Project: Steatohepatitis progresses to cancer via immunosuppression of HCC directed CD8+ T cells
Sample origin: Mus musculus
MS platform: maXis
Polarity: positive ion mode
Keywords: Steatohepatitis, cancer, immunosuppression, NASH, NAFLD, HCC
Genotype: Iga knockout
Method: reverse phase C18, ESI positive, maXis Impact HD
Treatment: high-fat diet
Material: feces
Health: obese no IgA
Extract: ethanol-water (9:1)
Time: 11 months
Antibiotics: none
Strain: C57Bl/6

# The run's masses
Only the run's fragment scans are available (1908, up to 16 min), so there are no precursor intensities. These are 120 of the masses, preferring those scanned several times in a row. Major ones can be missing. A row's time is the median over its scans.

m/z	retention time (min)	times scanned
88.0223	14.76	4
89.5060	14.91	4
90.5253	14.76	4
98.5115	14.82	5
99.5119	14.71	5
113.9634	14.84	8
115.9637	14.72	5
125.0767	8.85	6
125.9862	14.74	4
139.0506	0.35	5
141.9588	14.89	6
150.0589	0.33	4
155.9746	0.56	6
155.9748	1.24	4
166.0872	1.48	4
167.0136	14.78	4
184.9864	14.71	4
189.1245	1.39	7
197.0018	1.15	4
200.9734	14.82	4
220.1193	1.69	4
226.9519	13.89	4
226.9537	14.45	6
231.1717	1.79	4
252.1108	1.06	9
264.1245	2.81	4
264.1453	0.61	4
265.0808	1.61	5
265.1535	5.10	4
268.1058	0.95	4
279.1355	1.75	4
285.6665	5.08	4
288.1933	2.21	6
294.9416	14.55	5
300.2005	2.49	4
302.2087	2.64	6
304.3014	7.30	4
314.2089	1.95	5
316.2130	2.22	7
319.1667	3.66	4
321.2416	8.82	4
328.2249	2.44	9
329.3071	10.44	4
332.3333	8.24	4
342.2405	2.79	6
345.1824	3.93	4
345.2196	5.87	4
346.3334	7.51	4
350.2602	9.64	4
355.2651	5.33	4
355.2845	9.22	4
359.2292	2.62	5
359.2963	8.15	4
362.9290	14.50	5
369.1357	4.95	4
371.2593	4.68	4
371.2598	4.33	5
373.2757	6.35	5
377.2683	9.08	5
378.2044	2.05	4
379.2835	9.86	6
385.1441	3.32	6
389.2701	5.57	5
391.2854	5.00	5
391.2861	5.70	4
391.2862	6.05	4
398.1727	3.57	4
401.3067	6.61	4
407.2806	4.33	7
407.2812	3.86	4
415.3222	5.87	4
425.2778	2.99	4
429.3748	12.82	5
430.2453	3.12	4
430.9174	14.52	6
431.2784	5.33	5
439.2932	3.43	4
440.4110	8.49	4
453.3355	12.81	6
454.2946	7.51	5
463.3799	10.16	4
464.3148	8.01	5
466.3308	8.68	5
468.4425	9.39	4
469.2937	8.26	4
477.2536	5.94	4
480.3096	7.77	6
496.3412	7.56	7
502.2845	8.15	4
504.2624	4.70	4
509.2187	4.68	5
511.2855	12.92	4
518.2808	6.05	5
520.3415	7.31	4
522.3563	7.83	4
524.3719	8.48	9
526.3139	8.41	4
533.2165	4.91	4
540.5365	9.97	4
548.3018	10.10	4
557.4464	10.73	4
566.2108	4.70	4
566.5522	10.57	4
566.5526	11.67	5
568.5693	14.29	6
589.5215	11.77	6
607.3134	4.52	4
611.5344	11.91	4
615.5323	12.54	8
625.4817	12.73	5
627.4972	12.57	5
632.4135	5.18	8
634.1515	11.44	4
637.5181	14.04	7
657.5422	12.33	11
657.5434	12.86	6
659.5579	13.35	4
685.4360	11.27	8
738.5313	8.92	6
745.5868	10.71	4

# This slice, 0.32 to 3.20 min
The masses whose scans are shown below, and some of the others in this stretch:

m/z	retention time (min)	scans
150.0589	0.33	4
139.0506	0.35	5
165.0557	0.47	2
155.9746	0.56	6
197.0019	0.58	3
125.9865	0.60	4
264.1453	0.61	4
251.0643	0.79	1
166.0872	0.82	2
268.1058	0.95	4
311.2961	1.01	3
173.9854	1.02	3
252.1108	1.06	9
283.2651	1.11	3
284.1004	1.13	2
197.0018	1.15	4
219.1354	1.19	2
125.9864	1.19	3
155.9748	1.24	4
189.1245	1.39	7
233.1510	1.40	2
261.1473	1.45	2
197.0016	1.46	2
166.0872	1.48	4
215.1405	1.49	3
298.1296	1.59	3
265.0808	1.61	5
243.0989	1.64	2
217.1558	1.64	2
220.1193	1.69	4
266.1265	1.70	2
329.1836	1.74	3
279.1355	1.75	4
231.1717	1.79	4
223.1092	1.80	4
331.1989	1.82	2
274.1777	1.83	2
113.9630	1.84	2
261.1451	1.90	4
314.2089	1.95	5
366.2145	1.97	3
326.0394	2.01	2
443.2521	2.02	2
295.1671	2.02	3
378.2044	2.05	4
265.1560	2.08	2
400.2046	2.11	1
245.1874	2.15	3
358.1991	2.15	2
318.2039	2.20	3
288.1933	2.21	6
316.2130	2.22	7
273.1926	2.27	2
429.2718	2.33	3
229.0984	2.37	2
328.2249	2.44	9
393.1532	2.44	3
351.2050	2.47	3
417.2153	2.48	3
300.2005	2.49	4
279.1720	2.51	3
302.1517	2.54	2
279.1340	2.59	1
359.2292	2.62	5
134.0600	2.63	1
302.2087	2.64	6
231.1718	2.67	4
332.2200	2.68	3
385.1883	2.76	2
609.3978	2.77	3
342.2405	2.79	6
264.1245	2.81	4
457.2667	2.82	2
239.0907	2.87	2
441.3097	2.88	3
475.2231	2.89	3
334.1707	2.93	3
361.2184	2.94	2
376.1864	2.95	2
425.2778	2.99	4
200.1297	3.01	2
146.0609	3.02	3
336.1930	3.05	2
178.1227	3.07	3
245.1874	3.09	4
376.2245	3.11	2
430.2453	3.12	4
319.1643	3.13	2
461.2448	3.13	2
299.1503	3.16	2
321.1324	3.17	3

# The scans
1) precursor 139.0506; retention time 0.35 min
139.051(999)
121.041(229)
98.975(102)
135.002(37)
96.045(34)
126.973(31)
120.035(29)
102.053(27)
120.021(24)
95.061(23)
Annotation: Ion C6H7N2O2+, likely [M+H]+ of C6H6N2O2; structure open. A better scan would help confirm this. (p = 0.92).
Peak assignments: 95.061 = C5H7N2+ loss of CO2; 96.045 = C5H6NO+ loss of HNCO; 121.041 = C6H5N2O+ loss of H2O; 139.051 = C6H7N2O2+ precursor
Chance of each structure for C6H6N2O2 [M+H]+: Urocanic acid, O=C(O)C=Cc1cnc[nH]1: 0.33; 2-aminonicotinic acid, Nc1ncccc1C(=O)O: 0.06; 1H-diazepine-5-carboxylic acid, O=C(O)C1=CC=NNC=C1: 0.04; 4-aminonicotinic acid, Nc1ccncc1C(=O)O: 0.03; something else: 0.54

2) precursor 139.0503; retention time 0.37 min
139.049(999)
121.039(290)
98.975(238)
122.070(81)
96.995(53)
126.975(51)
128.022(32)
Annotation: Ion C6H7N2O2+, likely [M+H]+ of C6H6N2O2; structure open.

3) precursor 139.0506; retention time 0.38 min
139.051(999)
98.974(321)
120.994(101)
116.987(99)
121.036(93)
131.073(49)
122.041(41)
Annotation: The ion is C6H7N2O2+. A better scan would help confirm this.

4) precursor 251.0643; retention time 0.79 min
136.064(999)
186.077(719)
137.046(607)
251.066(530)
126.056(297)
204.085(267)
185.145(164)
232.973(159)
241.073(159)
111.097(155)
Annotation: Ion C9H12N2NaO5+, likely [M+Na]+ of C9H12N2O5; structure open. This ion alone may not settle the call. (p = 0.75).
Peak assignments: 126.056 = C6H8NO2+ loss of C3H4NNaO3; 186.077 = C8H12NO4+ loss of CNNaO; 251.066 = C9H12N2NaO5+ precursor

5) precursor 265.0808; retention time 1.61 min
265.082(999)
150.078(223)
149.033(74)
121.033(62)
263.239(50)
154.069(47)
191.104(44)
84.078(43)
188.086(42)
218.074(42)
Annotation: The ion is C10H14N2NaO5+. This ion alone may not settle the call.

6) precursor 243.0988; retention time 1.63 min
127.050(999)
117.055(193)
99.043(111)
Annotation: [M+H]+ of C10H14N2O5, probably Thymidine, Cc1cn(C2CC(O)C(CO)O2)c(=O)[nH]c1=O. (p = 0.83). Likely class: Pyrimidine nucleosides.
Peak assignments: 99.043 = C5H7O2+ loss of C5H8N2O3; 117.055 = C5H9O3+ (piece *C1CC(O)C(CO)O1); 127.050 = C5H7N2O2+ (piece *n1cc(C)c(=O)[nH]c1=O)
Chance of each structure for C10H14N2O5 [M+H]+: Thymidine, Cc1cn(C2CC(O)C(CO)O2)c(=O)[nH]c1=O: 0.83; CC=C1C(=O)NC(=O)N1C1CC(O)C(CO)O1: 0.04; something else: 0.13

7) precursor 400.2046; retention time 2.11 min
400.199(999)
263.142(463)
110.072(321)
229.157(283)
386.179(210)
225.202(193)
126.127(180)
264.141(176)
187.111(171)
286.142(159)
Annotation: By mass alone: 126.127 C8H16N+.

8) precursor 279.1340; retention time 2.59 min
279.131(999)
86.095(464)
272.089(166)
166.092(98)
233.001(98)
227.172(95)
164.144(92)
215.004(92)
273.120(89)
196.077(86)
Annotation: Best ion formula, uncertain: C12H20N2NaO4+. This ion alone may not settle the call.

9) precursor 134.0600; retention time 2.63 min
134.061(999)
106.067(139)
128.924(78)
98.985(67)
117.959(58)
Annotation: Ion C8H8NO+, likely [M+H]+ of C8H7NO; structure open.

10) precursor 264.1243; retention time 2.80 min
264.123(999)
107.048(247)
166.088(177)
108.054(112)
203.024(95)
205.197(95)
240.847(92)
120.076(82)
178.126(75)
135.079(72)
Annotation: Best ion formula, uncertain: C14H18NO4+. A better scan would help confirm this.

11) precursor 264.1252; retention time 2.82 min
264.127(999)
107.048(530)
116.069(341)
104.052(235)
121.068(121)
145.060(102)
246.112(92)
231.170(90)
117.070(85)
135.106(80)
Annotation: By mass alone: 116.069 C5H10NO2+. Ranked ion formulas (unconfirmed): C11H22NO4S+, score 0.26.

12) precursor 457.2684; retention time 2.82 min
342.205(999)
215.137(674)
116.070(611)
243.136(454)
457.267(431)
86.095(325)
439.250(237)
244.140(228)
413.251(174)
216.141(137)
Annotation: Best ion formula, uncertain: C21H37N4O7+. A better scan would help confirm this. (p = 0.64).
Peak assignments: 86.095 = C5H12N+; 116.070 = C5H10NO2+; 215.137 = C10H19N2O3+; 457.267 = C21H37N4O7+ precursor

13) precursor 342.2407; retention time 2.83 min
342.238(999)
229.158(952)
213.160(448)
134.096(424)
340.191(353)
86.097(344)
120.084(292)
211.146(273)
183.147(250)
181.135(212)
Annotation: The ion is C17H32N3O4+. A better scan would help confirm this.

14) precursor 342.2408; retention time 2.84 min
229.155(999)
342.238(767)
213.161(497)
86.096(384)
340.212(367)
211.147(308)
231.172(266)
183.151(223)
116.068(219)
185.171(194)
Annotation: Ion C17H32N3O4+, likely [M+H]+ of C17H31N3O4; structure open. A better scan would help confirm this. (p = 0.86).
Peak assignments: 86.096 = C5H12N+; 183.151 = C10H19N2O+ loss of C7H13NO3; 211.147 = C16H19+; 213.161 = C11H21N2O2+ loss of C6H11NO2; 229.155 = C11H21N2O3+ loss of C6H11NO; 342.238 = C17H32N3O4+ precursor
Chance of each structure for C17H31N3O4 [M+H]+: diprotin A, CCC(C)C(N)C(=O)N1CCCC1C(=O)NC(C(=O)O)C(C)CC: 0.19; Ile-Ile-Pro, CCC(C)C(N)C(=O)NC(C(=O)N1CCCC1C(=O)O)C(C)CC: 0.05; Leu-Ile-Pro, CCC(C)C(NC(=O)C(N)CC(C)C)C(=O)N1CCCC1C(=O)O: 0.04; CCC(C)C(N)C(=O)N1CCC(C(=O)NC(C(=O)O)C(C)C)CC1: 0.04; Ile-Leu-Pro, CCC(C)C(N)C(=O)NC(CC(C)C)C(=O)N1CCCC1C(=O)O: 0.04; something else: 0.64

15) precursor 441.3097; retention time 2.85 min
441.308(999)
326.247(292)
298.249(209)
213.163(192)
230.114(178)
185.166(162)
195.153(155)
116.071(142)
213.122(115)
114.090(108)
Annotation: Ion C22H41N4O5+, likely [M+H]+ of C22H40N4O5; structure open. A better scan would help confirm this. (p = 0.86).
Peak assignments: 114.090 = C6H12NO+; 116.071 = C5H10NO2+; 185.166 = C10H21N2O+; 213.163 = C16H21+; 230.114 = C9H16N3O4+; 298.249 = C16H32N3O2+ loss of C6H9NO3; 441.308 = C22H41N4O5+ precursor

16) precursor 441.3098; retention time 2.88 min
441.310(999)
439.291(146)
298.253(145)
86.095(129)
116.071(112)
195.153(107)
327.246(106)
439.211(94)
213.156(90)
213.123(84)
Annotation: The ion is C22H41N4O5+. A better scan would help confirm this.

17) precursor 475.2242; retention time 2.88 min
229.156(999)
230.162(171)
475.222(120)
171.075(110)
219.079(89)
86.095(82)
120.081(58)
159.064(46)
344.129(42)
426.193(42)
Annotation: Ion C20H35N4O7S+, likely [M+H]+ of C20H34N4O7S; structure open. A better scan would help confirm this. (p = 0.92).
Peak assignments: 86.095 = C5H12N+; 120.081 = C8H10N+; 171.075 = C7H11N2O3+; 229.156 = C11H21N2O3+; 475.222 = C20H35N4O7S+ precursor
Chance of each structure for C20H34N4O7S [M+H]+: CCC(C)C(NC(=O)C1CCCN1C(=O)C(CCSC)NC(=O)C(N)CC(=O)O)C(=O)O (in silico): 0.08; CSCCC(NC(=O)C(N)CC(=O)O)C(=O)N1CCCC1C(=O)NC(CC(C)C)C(=O)O (in silico): 0.03; something else: 0.89

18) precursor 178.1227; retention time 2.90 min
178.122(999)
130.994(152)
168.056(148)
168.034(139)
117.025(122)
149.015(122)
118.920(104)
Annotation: Best ion formula, uncertain: C11H16NO+.

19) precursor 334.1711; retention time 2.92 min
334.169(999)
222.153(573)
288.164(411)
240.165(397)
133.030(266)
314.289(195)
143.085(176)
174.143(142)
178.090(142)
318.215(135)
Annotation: Ion C15H28NO5S+, likely [M+H]+ of C15H27NO5S; structure open. (p = 0.82). Likely class: Carboxylic acids and derivatives. A better scan would help confirm this.
Peak assignments: 143.085 = C11H11+; 178.090 = C7H16NO2S+ loss of C8H12O3; 222.153 = C10H24NO2S+ loss of C5H4O3; 288.164 = C14H26NO3S+ loss of CH2O2; 334.169 = C15H28NO5S+ precursor
Chance of each structure for C15H27NO5S [M+H]+: CSCCC(NC(=O)CCCCCCCCC(=O)O)C(=O)O (in silico): 0.13; something else: 0.87

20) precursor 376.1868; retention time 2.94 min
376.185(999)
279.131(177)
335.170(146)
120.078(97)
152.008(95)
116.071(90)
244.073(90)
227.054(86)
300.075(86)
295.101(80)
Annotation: Ion C19H26N3O5+, likely [M+H]+ of C19H25N3O5; structure open. A better scan would help confirm this. (p = 0.74).
Peak assignments: 116.071 = C5H10NO2+; 120.078 = C3H10N3O2+; 279.131 = C14H19N2O4+ loss of C5H7NO; 376.185 = C19H26N3O5+ precursor

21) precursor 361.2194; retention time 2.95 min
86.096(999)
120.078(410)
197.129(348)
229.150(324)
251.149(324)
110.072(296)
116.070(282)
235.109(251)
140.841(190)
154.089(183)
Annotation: By mass alone: 116.070 C5H10NO2+, 86.096 C5H12N+. Possible markers: 86.096 (leucine or isoleucine immonium).

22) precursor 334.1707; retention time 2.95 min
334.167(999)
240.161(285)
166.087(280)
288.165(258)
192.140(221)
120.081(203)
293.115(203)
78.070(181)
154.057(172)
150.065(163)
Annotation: Ion C15H28NO5S+, likely [M+H]+ of C15H27NO5S; structure open. A better scan would help confirm this. (p = 0.71).
Peak assignments: 120.081 = C8H10N+; 166.087 = C9H12NO2+; 240.161 = C13H22NO3+ loss of C2H6O2S; 288.165 = C14H26NO3S+ loss of CH2O2; 334.167 = C15H28NO5S+ precursor
Chance of each structure for C15H27NO5S [M+H]+: CSCCC(NC(=O)CCCCCCCCC(=O)O)C(=O)O (in silico): 0.10; something else: 0.90

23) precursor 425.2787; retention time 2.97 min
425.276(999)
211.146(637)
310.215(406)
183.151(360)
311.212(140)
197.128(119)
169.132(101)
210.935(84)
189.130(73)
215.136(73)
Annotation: Best ion formula, uncertain: C21H37N4O5+. A better scan would help confirm this. (p = 0.77).
Peak assignments: 169.132 = C9H17N2O+; 183.151 = C10H19N2O+; 197.128 = C10H17N2O2+; 311.212 = C20H27N2O+; 425.276 = C21H37N4O5+ precursor

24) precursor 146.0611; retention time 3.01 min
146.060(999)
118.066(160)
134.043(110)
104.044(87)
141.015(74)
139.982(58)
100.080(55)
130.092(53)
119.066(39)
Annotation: The ion is C9H8NO+. A better scan would help confirm this.

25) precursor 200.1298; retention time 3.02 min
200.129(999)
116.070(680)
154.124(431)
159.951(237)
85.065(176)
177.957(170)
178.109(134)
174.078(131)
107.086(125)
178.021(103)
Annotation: Best ion formula, uncertain: C10H18NO3+.

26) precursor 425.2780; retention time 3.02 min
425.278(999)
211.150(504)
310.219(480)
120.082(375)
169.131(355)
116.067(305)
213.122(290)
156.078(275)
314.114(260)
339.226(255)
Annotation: Best ion formula, uncertain: C21H37N4O5+. A better scan would help confirm this. (p = 0.76).
Peak assignments: 120.082 = C8H10N+; 211.150 = C16H19+; 213.122 = C10H17N2O3+; 339.226 = C18H31N2O4+ loss of C3H6N2O; 425.278 = C21H37N4O5+ precursor

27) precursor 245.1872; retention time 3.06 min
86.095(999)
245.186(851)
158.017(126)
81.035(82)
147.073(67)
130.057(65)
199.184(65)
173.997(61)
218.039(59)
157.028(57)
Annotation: Ion C12H25N2O3+, likely [M+H]+ of C12H24N2O3; structure open. (p = 0.82). Likely class: Carboxylic acids and derivatives. A better scan would help confirm this.
Peak assignments: 86.095 = C5H12N+ loss of C7H13NO3; 245.186 = C12H25N2O3+ precursor
Chance of each structure for C12H24N2O3 [M+H]+: Leucylleucine, CC(C)CC(N)C(=O)NC(CC(C)C)C(=O)O: 0.11; H-Leu-Ile-OH, CCC(C)C(NC(=O)C(N)CC(C)C)C(=O)O: 0.05; something else: 0.84

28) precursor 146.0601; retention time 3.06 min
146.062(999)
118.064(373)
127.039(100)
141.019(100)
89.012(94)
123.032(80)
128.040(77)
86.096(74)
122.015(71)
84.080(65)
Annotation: The ion is C9H8NO+.

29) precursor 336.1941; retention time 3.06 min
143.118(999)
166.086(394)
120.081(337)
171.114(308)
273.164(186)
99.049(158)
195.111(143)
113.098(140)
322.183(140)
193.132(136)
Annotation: Ion C17H26N3O4+, likely [M+H]+ of C17H25N3O4; structure open. A better scan would help confirm this. (p = 0.78).
Peak assignments: 113.098 = C7H13O+; 120.081 = C8H10N+; 143.118 = C7H15N2O+ loss of C10H11NO3; 166.086 = C9H12NO2+ loss of C8H14N2O2; 171.114 = C8H15N2O2+ loss of C9H11NO2; 193.132 = C11H17N2O+ loss of C6H9NO3; 195.111 = C10H15N2O2+ loss of C7H11NO2
Chance of each structure for C17H25N3O4 [M+H]+: Gly-Leu-Phe, CC(C)CC(NC(=O)CN)C(=O)NC(Cc1ccccc1)C(=O)O: 0.24; Leu-Gly-Phe, CC(C)CC(N)C(=O)NCC(=O)NC(Cc1ccccc1)C(=O)O: 0.15; Gly-Ile-Phe, CCC(C)C(NC(=O)CN)C(=O)NC(Cc1ccccc1)C(=O)O: 0.05; something else: 0.56

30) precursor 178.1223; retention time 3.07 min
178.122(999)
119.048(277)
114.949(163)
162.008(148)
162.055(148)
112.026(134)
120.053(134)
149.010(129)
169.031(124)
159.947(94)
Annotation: Best ion formula, uncertain: C11H16NO+. A better scan would help confirm this.

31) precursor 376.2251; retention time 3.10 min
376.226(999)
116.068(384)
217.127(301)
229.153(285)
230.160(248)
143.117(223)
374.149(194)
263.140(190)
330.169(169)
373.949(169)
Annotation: Best ion formula, uncertain: C20H30N3O4+. A better scan would help confirm this.

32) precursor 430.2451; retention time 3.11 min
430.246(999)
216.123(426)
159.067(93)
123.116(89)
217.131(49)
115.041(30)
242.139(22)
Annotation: [M+H]+ of C21H35NO8, probably COC(=O)CCC(=O)OCCN1C(C)(C)CC(OC(=O)CCC(=O)OC)CC1(C)C. (p = 0.75).
Peak assignments: 115.041 = C5H7O3+ (piece *C(=O)CCC(=O)OC); 123.116 = C9H15+; 159.067 = C7H11O4+ (piece *CCOC(=O)CCC(=O)OC); 216.123 = C10H18NO4+; 242.139 = C12H20NO4+ loss of C9H16O4; 430.246 = C21H36NO8+ precursor
Chance of each structure for C21H35NO8 [M+H]+: COC(=O)CCC(=O)OCCN1C(C)(C)CC(OC(=O)CCC(=O)OC)CC1(C)C: 0.75; something else: 0.25

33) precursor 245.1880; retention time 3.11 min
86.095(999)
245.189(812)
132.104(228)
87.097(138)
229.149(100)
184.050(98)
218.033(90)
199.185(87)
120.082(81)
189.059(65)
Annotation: Ranked ion formulas (unconfirmed): C12H25N2O3+, score 0.17. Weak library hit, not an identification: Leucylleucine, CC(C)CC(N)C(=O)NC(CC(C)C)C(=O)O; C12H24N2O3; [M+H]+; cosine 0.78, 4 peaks.

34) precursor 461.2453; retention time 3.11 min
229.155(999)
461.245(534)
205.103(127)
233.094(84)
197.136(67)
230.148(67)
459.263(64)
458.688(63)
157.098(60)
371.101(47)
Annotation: Ion C20H37N4O6S+, likely [M+H]+ of C20H36N4O6S; structure open. (p = 0.90). Likely class: Carboxylic acids and derivatives. A better scan would help confirm this.
Peak assignments: 157.098 = C7H13N2O2+; 197.136 = C12H21S+; 229.155 = C11H21N2O3+; 230.148 = C10H20N3O3+; 461.245 = C20H37N4O6S+ precursor
Chance of each structure for C20H36N4O6S [M+H]+: CCC(C)C(NC(=O)C1CCCN1C(=O)C(CCSC)NC(=O)C(N)C(C)O)C(=O)O (in silico): 0.11; CSCCC(NC(=O)C(N)C(C)O)C(=O)N1CCCC1C(=O)NC(CC(C)C)C(=O)O (in silico): 0.05; something else: 0.84

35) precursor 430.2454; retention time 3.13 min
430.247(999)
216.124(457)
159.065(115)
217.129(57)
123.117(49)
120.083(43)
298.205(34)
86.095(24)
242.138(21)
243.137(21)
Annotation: [M+H]+ of C21H35NO8, probably COC(=O)CCC(=O)OCCN1C(C)(C)CC(OC(=O)CCC(=O)OC)CC1(C)C. A better scan would help confirm this. (p = 0.73).
Peak assignments: 86.095 = C5H12N+; 123.117 = C9H15+; 159.065 = C7H11O4+ (piece *CCOC(=O)CCC(=O)OC); 216.124 = C10H18NO4+; 242.138 = C12H20NO4+ loss of C9H16O4; 430.247 = C21H36NO8+ precursor
Chance of each structure for C21H35NO8 [M+H]+: COC(=O)CCC(=O)OCCN1C(C)(C)CC(OC(=O)CCC(=O)OC)CC1(C)C: 0.73; something else: 0.27

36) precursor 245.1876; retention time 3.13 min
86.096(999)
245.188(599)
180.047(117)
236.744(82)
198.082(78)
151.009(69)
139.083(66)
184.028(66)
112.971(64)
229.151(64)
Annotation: [M+H]+ of C12H24N2O3; a weak lead is Leucylleucine, CC(C)CC(N)C(=O)NC(CC(C)C)C(=O)O or something close to it. (p = 0.53). Likely class: Carboxylic acids and derivatives.
Peak assignments: 86.096 = C5H12N+ loss of C7H13NO3; 245.188 = C12H25N2O3+ precursor
Chance of each structure for C12H24N2O3 [M+H]+: Leucylleucine, CC(C)CC(N)C(=O)NC(CC(C)C)C(=O)O: 0.22; H-Leu-Ile-OH, CCC(C)C(NC(=O)C(N)CC(C)C)C(=O)O: 0.04; something else: 0.74

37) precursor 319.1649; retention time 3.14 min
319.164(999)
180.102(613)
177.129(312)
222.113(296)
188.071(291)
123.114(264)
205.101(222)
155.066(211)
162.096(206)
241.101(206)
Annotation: Ion C17H23N2O4+, likely [M+H]+ of C17H22N2O4; structure open. A better scan would help confirm this. (p = 0.74).
Peak assignments: 177.129 = C12H17O+ loss of C5H6N2O3; 180.102 = C10H14NO2+ loss of C7H9NO2; 188.071 = C11H10NO2+ loss of C6H13NO2; 205.101 = C16H13+; 222.113 = C12H16NO3+ loss of C5H7NO; 319.164 = C17H23N2O4+ precursor

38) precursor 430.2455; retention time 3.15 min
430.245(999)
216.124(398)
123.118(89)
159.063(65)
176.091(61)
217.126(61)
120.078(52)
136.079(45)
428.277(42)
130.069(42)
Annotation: [M+H]+ of C21H35NO8; best candidate, uncertain: COC(=O)CCC(=O)OCCN1C(C)(C)CC(OC(=O)CCC(=O)OC)CC1(C)C. A better scan would help confirm this. (p = 0.59).
Peak assignments: 123.118 = C9H15+; 176.091 = C7H14NO4+; 216.124 = C10H18NO4+; 430.245 = C21H36NO8+ precursor
Chance of each structure for C21H35NO8 [M+H]+: COC(=O)CCC(=O)OCCN1C(C)(C)CC(OC(=O)CCC(=O)OC)CC1(C)C: 0.59; something else: 0.41

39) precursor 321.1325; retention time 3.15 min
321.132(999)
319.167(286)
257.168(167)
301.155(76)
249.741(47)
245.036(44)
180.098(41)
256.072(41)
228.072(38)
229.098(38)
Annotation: Best ion formula, uncertain: C15H22NaO6+. The call may need more than this one scan.

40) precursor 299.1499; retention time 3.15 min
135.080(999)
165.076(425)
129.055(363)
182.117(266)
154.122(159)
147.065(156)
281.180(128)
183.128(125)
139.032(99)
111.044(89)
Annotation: Best ion formula, uncertain: C15H23O6+. A better scan would help confirm this. (p = 0.77).
Peak assignments: 111.044 = C6H7O2+ loss of C9H16O4; 129.055 = C6H9O3+ loss of C9H14O3; 135.080 = C9H11O+ loss of C6H12O5; 147.065 = C6H11O4+ loss of C9H12O2; 165.076 = C6H13O5+ loss of C9H10O
Chance of each structure for C15H22O6 [M+H]+: CC(=O)C1CCC(C)C2CCC3(C)OOC12C(OC=O)O3: 0.06; CC1CCC2C(C)(O)C(=O)OC3OC4(C)CCC1C32OO4: 0.04; something else: 0.90

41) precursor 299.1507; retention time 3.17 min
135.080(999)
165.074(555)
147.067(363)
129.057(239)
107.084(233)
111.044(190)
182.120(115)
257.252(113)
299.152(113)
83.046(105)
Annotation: Ranked ion formulas (unconfirmed): C15H23O6+, score 0.22.

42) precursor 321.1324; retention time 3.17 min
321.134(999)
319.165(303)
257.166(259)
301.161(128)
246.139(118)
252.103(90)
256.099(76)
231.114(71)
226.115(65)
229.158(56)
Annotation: No annotation.

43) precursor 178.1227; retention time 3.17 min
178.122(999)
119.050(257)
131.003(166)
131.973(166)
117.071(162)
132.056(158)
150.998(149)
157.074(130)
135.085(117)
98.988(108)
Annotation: Best ion formula, uncertain: C11H16NO+. A better scan would help confirm this.

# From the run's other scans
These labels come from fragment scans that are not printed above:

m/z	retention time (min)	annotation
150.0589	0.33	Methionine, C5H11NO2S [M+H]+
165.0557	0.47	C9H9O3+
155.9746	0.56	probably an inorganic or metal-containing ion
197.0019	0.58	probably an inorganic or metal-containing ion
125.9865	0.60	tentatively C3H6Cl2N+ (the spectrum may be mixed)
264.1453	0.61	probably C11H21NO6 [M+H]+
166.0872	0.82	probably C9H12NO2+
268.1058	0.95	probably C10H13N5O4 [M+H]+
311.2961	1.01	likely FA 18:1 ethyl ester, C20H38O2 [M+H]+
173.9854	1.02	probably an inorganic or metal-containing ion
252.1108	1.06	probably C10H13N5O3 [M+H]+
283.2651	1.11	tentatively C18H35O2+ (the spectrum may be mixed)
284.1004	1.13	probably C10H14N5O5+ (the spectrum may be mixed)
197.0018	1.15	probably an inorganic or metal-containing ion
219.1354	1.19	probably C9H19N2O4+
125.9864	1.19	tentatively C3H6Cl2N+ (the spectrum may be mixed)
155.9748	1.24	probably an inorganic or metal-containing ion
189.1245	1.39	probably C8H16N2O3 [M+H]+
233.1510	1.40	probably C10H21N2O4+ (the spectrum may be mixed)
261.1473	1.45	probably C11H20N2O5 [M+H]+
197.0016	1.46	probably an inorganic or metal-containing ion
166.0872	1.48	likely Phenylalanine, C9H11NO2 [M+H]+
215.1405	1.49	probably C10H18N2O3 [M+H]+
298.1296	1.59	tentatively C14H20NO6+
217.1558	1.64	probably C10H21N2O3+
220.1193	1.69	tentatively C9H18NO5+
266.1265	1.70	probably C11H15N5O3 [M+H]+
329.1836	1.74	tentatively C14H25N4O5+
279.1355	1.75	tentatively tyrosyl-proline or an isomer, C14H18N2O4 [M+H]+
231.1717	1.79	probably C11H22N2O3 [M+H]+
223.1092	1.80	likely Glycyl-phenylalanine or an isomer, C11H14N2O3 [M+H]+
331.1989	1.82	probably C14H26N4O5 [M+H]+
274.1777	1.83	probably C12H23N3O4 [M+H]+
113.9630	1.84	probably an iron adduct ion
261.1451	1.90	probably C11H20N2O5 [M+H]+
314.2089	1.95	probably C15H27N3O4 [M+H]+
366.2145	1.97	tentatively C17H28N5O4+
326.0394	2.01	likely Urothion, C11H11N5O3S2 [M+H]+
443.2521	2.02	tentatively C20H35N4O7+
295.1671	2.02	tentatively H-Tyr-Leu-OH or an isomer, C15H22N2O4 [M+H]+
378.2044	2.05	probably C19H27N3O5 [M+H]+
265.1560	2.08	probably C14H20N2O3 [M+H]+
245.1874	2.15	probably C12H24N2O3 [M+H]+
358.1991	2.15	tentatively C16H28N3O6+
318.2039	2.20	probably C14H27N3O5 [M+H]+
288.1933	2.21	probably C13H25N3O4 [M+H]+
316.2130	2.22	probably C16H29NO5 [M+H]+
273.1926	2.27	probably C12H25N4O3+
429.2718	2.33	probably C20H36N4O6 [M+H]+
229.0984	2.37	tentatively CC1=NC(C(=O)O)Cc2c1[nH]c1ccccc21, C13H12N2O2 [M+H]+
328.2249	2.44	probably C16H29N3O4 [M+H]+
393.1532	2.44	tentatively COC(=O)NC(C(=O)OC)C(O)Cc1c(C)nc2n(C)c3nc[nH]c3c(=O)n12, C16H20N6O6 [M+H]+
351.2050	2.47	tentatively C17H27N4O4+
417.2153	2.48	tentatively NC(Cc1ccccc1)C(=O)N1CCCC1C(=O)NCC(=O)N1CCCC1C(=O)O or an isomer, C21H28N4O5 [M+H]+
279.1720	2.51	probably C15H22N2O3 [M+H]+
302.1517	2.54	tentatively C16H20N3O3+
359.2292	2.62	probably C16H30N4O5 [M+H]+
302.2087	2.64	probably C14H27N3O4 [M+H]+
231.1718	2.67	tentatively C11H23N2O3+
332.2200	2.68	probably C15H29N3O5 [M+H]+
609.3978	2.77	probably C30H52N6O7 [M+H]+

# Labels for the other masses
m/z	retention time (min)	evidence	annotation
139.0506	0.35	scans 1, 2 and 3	probably C6H6N2O2 [M+H]+
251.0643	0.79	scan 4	probably C9H12N2O5 [M+Na]+
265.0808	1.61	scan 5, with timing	probably [M+Na]+ of the molecule that gives 243.0989 (likely Thymidine)
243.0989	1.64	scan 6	likely Thymidine, C10H14N2O5 [M+H]+
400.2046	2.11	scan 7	no label
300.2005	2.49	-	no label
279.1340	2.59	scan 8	tentatively C12H20N2NaO4+
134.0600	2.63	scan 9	probably C8H7NO [M+H]+
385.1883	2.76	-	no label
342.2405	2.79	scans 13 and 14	probably C17H31N3O4 [M+H]+
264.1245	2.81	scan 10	tentatively C14H18NO4+
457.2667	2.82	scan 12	tentatively C21H37N4O7+
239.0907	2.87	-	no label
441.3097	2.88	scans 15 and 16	probably C22H40N4O5 [M+H]+
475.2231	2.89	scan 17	probably C20H34N4O7S [M+H]+
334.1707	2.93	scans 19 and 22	probably C15H27NO5S [M+H]+
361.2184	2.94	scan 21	no label
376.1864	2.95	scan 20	probably C19H25N3O5 [M+H]+
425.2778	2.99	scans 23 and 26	tentatively C21H37N4O5+
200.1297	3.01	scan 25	tentatively C10H18NO3+
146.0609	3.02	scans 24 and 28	probably C9H8NO+
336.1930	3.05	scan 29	probably C17H25N3O4 [M+H]+
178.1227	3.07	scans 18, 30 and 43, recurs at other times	tentatively C11H16NO+ (perhaps background, or a peak's tail)
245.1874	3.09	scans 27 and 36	tentatively Leucylleucine or an isomer, C12H24N2O3 [M+H]+
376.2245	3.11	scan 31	tentatively C20H30N3O4+
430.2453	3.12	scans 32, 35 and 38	likely COC(=O)CCC(=O)OCCN1C(C)(C)CC(OC(=O)CCC(=O)OC)CC1(C)C, C21H35NO8 [M+H]+, usually a lab contaminant
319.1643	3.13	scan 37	probably C17H22N2O4 [M+H]+
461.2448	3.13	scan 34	probably C20H36N4O6S [M+H]+
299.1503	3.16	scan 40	tentatively C15H23O6+
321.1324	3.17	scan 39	tentatively C15H22NaO6+

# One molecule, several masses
- At 1.64 min, 2 masses probably come from one molecule, likely Thymidine (C10H14N2O5): 243.0989 [M+H]+ and 265.0808 [M+Na]+.